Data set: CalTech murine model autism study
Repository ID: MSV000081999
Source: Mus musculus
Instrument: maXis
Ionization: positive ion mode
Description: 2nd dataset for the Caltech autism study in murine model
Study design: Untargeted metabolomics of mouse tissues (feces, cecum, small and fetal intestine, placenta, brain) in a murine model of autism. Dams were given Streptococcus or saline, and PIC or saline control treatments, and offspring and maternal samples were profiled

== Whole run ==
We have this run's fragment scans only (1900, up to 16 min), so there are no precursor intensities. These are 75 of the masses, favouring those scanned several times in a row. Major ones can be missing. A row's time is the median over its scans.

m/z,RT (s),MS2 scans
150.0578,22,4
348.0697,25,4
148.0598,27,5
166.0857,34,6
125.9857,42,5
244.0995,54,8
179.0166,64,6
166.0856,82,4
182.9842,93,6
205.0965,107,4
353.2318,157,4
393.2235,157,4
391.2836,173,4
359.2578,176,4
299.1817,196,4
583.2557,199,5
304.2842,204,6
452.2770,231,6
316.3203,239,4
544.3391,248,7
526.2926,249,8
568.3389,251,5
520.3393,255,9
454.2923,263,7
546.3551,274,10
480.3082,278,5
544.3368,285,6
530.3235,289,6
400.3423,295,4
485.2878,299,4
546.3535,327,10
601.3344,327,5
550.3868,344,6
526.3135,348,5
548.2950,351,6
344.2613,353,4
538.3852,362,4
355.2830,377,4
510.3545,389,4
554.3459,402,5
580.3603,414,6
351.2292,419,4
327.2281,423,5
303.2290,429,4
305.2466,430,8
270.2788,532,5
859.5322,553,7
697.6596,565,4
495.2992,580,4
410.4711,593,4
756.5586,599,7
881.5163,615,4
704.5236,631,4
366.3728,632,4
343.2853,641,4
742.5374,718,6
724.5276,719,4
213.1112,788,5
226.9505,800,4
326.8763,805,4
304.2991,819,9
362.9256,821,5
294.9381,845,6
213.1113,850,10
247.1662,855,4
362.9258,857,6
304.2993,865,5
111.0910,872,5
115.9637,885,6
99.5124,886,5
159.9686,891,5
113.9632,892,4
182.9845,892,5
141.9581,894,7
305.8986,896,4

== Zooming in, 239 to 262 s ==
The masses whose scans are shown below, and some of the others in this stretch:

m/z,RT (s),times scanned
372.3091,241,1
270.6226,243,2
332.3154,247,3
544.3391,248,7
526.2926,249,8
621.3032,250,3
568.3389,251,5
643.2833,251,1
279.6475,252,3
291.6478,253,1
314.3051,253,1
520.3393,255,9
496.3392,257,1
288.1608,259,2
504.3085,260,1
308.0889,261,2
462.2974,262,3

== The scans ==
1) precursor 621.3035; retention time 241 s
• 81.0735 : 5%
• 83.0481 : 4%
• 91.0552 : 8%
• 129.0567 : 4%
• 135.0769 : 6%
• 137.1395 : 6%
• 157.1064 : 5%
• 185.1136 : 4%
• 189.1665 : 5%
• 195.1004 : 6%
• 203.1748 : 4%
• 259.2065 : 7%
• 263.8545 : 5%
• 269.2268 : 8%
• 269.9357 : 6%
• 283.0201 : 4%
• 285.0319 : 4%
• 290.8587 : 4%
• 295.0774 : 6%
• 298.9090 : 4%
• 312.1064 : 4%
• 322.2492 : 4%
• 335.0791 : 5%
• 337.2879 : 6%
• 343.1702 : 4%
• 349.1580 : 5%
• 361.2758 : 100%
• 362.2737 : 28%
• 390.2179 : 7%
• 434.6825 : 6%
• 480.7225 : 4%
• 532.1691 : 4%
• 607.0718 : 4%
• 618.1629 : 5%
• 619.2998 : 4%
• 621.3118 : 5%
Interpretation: Tentative composition C29H50O12P+.

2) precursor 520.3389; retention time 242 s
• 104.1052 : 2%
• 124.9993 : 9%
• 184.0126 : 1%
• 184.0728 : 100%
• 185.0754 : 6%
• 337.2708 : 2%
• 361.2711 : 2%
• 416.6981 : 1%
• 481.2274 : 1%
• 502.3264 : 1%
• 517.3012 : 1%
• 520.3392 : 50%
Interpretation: Likely formula C26H50NO7P ([M+H]+, ion C26H51NO7P+). (p = 0.97). Class: Glycerophospholipids.
Annotated peaks:
  124.9993 = C2H6O4P+
  184.0728 = C5H15NO4P+
  520.3392 = C26H51NO7P+ precursor

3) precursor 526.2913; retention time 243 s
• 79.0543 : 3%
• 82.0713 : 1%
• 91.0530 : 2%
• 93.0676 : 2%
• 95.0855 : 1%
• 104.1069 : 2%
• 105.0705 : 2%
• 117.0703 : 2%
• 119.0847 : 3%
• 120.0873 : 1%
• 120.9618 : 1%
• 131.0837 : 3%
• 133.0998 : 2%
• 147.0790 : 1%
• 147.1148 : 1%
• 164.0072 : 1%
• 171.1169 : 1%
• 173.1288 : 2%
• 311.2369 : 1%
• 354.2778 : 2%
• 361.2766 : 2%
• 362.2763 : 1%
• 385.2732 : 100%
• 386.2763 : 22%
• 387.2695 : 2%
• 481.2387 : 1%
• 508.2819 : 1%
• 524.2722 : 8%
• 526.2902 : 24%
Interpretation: Fragments are those of a lysophosphatidylethanolamine. Mass fits LPE 22:6, C27H44NO7P, as [M+H]+.
Annotated peaks:
  385.2732 = C25H37O3+ (C2H8NO4P lost)
  526.2902 = C27H45NO7P+ precursor

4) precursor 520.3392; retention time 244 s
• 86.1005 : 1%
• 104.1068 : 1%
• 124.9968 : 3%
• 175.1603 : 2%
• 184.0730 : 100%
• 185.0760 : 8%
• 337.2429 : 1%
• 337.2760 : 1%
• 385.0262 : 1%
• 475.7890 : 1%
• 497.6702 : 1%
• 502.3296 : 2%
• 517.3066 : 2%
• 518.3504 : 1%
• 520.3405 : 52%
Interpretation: Likely formula C26H50NO7P ([M+H]+, ion C26H51NO7P+). (p = 0.96).
Annotated peaks:
  184.0730 = C5H15NO4P+
  520.3405 = C26H51NO7P+ precursor

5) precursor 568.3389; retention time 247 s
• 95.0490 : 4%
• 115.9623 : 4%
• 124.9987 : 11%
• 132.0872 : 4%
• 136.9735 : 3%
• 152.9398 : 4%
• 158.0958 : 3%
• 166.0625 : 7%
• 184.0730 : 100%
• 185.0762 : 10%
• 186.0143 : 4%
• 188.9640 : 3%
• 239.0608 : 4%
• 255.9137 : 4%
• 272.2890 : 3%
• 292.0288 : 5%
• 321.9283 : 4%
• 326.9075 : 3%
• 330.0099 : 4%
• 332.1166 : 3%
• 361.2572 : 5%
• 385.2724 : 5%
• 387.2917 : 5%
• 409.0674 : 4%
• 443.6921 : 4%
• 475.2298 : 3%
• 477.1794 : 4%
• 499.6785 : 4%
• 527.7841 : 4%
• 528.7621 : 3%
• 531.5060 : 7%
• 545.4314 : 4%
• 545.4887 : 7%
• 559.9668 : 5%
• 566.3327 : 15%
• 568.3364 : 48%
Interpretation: A weak lead: LPC 22:6, C30H50NO7P, [M+H]+. (p = 0.58).
Annotated peaks:
  124.9987 = C2H6O4P+
  166.0625 = C5H13NO3P+
  184.0730 = C5H15NO4P+

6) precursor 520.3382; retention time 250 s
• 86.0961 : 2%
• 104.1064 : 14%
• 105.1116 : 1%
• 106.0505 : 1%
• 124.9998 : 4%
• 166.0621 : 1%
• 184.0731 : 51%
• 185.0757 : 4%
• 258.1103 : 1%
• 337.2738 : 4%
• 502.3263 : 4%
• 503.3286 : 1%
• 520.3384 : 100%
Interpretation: Fragments are those of a lysophosphatidylcholine. Mass fits LPC 18:2, C26H50NO7P, as [M+H]+.
Annotated peaks:
  104.1064 = C5H14NO+
  124.9998 = C2H6O4P+
  184.0731 = C5H15NO4P+
  337.2738 = C21H37O3+ (C5H14NO4P lost)
  502.3263 = C26H49NO6P+ (H2O lost)
  520.3384 = C26H51NO7P+ precursor

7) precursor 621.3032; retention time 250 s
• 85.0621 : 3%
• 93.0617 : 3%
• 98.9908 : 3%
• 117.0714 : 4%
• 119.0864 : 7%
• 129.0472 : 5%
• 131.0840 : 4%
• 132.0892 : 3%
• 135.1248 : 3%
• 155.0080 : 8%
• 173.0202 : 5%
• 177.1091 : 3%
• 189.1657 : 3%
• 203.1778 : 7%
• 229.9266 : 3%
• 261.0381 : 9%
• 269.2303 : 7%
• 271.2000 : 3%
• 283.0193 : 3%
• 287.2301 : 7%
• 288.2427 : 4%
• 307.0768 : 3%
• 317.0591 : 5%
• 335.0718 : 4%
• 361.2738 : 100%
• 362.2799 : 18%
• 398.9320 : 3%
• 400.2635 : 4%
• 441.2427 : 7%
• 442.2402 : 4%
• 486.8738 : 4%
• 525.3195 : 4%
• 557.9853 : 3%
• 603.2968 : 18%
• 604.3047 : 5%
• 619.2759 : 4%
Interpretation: Likely the lipid LPI 20:4 (C29H49O12P, [M+H]+). (p = 0.83).
Annotated peaks:
  119.0864 = C9H11+
  173.0202 = C3H10O6P+
  203.1778 = C15H23+
  361.2738 = C23H37O3+

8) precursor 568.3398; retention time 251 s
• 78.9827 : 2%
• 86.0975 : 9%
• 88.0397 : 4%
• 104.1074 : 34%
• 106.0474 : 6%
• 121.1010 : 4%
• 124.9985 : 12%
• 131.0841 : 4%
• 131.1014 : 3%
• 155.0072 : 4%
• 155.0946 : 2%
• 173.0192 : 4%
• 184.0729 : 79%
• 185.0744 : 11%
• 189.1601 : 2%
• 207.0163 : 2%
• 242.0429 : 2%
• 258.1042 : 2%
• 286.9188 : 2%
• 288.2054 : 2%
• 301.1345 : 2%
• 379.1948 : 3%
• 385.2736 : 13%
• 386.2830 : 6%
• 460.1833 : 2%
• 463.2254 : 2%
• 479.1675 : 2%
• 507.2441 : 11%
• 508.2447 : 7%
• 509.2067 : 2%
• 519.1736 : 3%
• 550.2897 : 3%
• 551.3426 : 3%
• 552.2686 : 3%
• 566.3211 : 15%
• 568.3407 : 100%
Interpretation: Likely formula C30H50NO7P ([M+H]+, ion C30H51NO7P+). (p = 0.91).
Annotated peaks:
  88.0397 = C3H6NO2+
  104.1074 = C5H14NO+
  121.1010 = C9H13+
  124.9985 = C2H6O4P+
  131.0841 = C10H11+
  184.0729 = C5H15NO4P+
  385.2736 = C25H37O3+ (C5H14NO4P lost)
  568.3407 = C30H51NO7P+ precursor

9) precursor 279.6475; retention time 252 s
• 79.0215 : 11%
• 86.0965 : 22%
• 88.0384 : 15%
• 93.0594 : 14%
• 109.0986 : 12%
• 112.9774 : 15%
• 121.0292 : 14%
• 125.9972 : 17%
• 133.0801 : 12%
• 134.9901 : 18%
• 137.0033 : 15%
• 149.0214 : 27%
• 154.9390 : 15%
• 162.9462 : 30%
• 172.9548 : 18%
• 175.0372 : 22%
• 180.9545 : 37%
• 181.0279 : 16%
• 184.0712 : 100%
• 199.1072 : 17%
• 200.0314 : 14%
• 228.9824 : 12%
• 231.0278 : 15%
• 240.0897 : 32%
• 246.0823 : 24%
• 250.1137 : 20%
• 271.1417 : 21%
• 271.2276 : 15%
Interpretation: No confident formula. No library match.

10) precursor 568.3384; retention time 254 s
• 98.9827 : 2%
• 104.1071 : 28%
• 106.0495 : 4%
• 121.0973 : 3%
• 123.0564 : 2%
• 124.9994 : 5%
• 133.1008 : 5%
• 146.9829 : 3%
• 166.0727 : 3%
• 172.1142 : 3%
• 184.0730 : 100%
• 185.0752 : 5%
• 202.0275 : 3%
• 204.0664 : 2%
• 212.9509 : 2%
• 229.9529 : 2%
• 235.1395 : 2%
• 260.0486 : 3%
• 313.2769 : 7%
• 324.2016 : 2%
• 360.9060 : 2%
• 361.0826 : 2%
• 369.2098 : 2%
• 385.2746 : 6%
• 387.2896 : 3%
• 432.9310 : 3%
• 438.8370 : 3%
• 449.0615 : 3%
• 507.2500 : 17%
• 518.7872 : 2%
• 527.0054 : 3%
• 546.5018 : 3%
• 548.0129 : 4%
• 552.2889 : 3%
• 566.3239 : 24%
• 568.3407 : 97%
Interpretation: Likely the lipid LPC 22:6 (C30H50NO7P, [M+H]+). (p = 0.80).
Annotated peaks:
  104.1071 = C5H14NO+
  106.0495 = C3H8NO3+
  124.9994 = C2H6O4P+
  133.1008 = C10H13+
  184.0730 = C5H15NO4P+
  385.2746 = C25H37O3+ (C5H14NO4P lost)
  568.3407 = C30H51NO7P+ precursor

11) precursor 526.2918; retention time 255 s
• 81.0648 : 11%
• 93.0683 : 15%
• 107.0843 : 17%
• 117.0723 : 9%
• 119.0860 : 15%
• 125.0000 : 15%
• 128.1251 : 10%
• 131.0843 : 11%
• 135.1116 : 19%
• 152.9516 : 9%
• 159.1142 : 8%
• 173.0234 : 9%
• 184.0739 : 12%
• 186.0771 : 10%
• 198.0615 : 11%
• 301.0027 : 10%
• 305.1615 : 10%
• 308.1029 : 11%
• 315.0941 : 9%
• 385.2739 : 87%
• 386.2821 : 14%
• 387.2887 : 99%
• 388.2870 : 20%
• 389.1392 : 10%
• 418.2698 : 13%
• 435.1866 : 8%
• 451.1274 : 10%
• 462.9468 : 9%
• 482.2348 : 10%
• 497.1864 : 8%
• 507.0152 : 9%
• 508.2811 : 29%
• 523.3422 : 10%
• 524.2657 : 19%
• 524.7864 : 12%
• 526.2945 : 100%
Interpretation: Tentative composition C27H45NO7P+. (p = 0.82).
Annotated peaks:
  107.0843 = C8H11+
  119.0860 = C9H11+
  125.0000 = C2H6O4P+
  131.0843 = C10H11+
  308.1029 = C15H19NO4P+
  385.2739 = C25H37O3+ (C2H8NO4P lost)
  386.2821 = C21H41NO3P+ (C6H4O4 lost)
  387.2887 = C25H39O3+ (C2H6NO4P lost)
  418.2698 = C21H41NO5P+ (C6H4O2 lost)
  508.2811 = C27H43NO6P+ (H2O lost)
  526.2945 = C27H45NO7P+ precursor

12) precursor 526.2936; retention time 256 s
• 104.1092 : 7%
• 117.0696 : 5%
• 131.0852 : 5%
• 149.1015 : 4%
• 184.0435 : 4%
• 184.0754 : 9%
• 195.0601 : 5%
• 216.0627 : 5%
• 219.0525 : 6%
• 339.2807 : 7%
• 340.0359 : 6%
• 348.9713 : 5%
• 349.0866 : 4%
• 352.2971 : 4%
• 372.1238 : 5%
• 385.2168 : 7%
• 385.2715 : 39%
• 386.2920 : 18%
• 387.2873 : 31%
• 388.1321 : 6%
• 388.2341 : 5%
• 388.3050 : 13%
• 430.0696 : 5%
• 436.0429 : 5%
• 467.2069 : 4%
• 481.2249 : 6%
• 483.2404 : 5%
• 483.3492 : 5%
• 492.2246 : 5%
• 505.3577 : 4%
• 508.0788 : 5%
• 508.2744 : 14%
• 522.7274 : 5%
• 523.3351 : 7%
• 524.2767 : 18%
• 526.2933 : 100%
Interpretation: Tentative composition C27H45NO7P+. This scan alone may not settle the call.

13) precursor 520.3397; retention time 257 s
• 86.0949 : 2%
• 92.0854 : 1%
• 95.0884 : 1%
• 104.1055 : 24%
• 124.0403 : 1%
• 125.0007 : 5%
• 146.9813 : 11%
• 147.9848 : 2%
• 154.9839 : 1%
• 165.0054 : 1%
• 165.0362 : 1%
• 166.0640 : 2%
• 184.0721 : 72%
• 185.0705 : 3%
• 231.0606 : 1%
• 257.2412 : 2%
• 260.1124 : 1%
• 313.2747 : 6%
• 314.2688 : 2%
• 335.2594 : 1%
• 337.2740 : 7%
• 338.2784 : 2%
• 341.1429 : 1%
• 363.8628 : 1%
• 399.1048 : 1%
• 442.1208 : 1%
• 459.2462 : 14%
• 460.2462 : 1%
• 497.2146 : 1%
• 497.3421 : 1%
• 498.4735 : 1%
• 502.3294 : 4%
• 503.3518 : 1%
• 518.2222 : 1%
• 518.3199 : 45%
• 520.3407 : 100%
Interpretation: Likely formula C26H50NO7P ([M+H]+, ion C26H51NO7P+).

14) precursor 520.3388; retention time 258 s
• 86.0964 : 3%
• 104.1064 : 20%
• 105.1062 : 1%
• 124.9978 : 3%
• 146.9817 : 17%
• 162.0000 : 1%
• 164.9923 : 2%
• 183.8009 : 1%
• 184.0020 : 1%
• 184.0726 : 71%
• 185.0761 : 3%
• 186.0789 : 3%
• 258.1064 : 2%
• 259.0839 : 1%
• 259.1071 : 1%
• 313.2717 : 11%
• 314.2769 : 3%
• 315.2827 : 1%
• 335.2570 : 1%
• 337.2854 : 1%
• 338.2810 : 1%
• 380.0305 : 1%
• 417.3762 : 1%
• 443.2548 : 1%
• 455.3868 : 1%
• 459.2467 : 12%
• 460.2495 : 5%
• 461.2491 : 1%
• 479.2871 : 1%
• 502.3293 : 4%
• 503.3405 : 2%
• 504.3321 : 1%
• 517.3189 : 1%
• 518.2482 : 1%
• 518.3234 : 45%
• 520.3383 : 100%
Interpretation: Likely formula C26H50NO7P ([M+H]+, ion C26H51NO7P+). (p = 0.96).
Annotated peaks:
  86.0964 = C5H12N+
  104.1064 = C5H14NO+
  184.0726 = C5H15NO4P+
  313.2717 = C19H37O3+
  502.3293 = C26H49NO6P+ (H2O lost)
  520.3383 = C26H51NO7P+ precursor

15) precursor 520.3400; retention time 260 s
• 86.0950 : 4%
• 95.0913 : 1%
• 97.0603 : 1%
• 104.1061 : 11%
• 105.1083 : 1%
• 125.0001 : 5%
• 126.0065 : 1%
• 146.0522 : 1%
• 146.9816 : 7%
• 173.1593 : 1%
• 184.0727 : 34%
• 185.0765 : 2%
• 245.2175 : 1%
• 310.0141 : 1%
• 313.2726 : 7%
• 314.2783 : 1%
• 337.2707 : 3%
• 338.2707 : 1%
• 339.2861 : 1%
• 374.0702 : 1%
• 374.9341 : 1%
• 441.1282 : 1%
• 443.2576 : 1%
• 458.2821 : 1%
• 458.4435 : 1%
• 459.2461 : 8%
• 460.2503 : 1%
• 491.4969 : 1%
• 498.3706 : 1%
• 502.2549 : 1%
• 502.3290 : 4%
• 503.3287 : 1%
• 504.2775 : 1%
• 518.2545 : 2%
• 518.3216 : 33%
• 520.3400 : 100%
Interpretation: Likely formula C26H50NO7P ([M+H]+, ion C26H51NO7P+). (p = 0.95).
Annotated peaks:
  104.1061 = C5H14NO+
  125.0001 = C2H6O4P+
  184.0727 = C5H15NO4P+
  313.2726 = C19H37O3+
  337.2707 = C21H37O3+ (C5H14NO4P lost)
  502.3290 = C26H49NO6P+ (H2O lost)
  520.3400 = C26H51NO7P+ precursor

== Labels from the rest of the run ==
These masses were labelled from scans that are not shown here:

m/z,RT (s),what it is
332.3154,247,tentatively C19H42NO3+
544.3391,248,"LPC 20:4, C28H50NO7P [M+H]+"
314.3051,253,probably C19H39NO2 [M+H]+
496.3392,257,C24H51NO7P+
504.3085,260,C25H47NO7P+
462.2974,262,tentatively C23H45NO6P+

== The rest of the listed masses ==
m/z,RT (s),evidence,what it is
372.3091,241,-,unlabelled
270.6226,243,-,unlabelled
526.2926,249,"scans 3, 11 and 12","LPE 22:6, C27H44NO7P [M+H]+"
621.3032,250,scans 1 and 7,"likely LPI 20:4, C29H49O12P [M+H]+"
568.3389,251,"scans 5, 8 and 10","likely LPC 22:6, C30H50NO7P [M+H]+"
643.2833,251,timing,probably [M+Na]+ of the molecule that gives 621.3032 (likely LPI 20:4)
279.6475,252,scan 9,unlabelled
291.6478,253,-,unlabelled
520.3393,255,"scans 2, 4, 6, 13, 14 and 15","LPC 18:2, C26H50NO7P [M+H]+"
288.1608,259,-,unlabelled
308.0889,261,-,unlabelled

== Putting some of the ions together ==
- At 250 s, 2 masses probably come from one molecule, likely LPI 20:4 (C29H49O12P): 621.3032 [M+H]+ and 643.2833 [M+Na]+.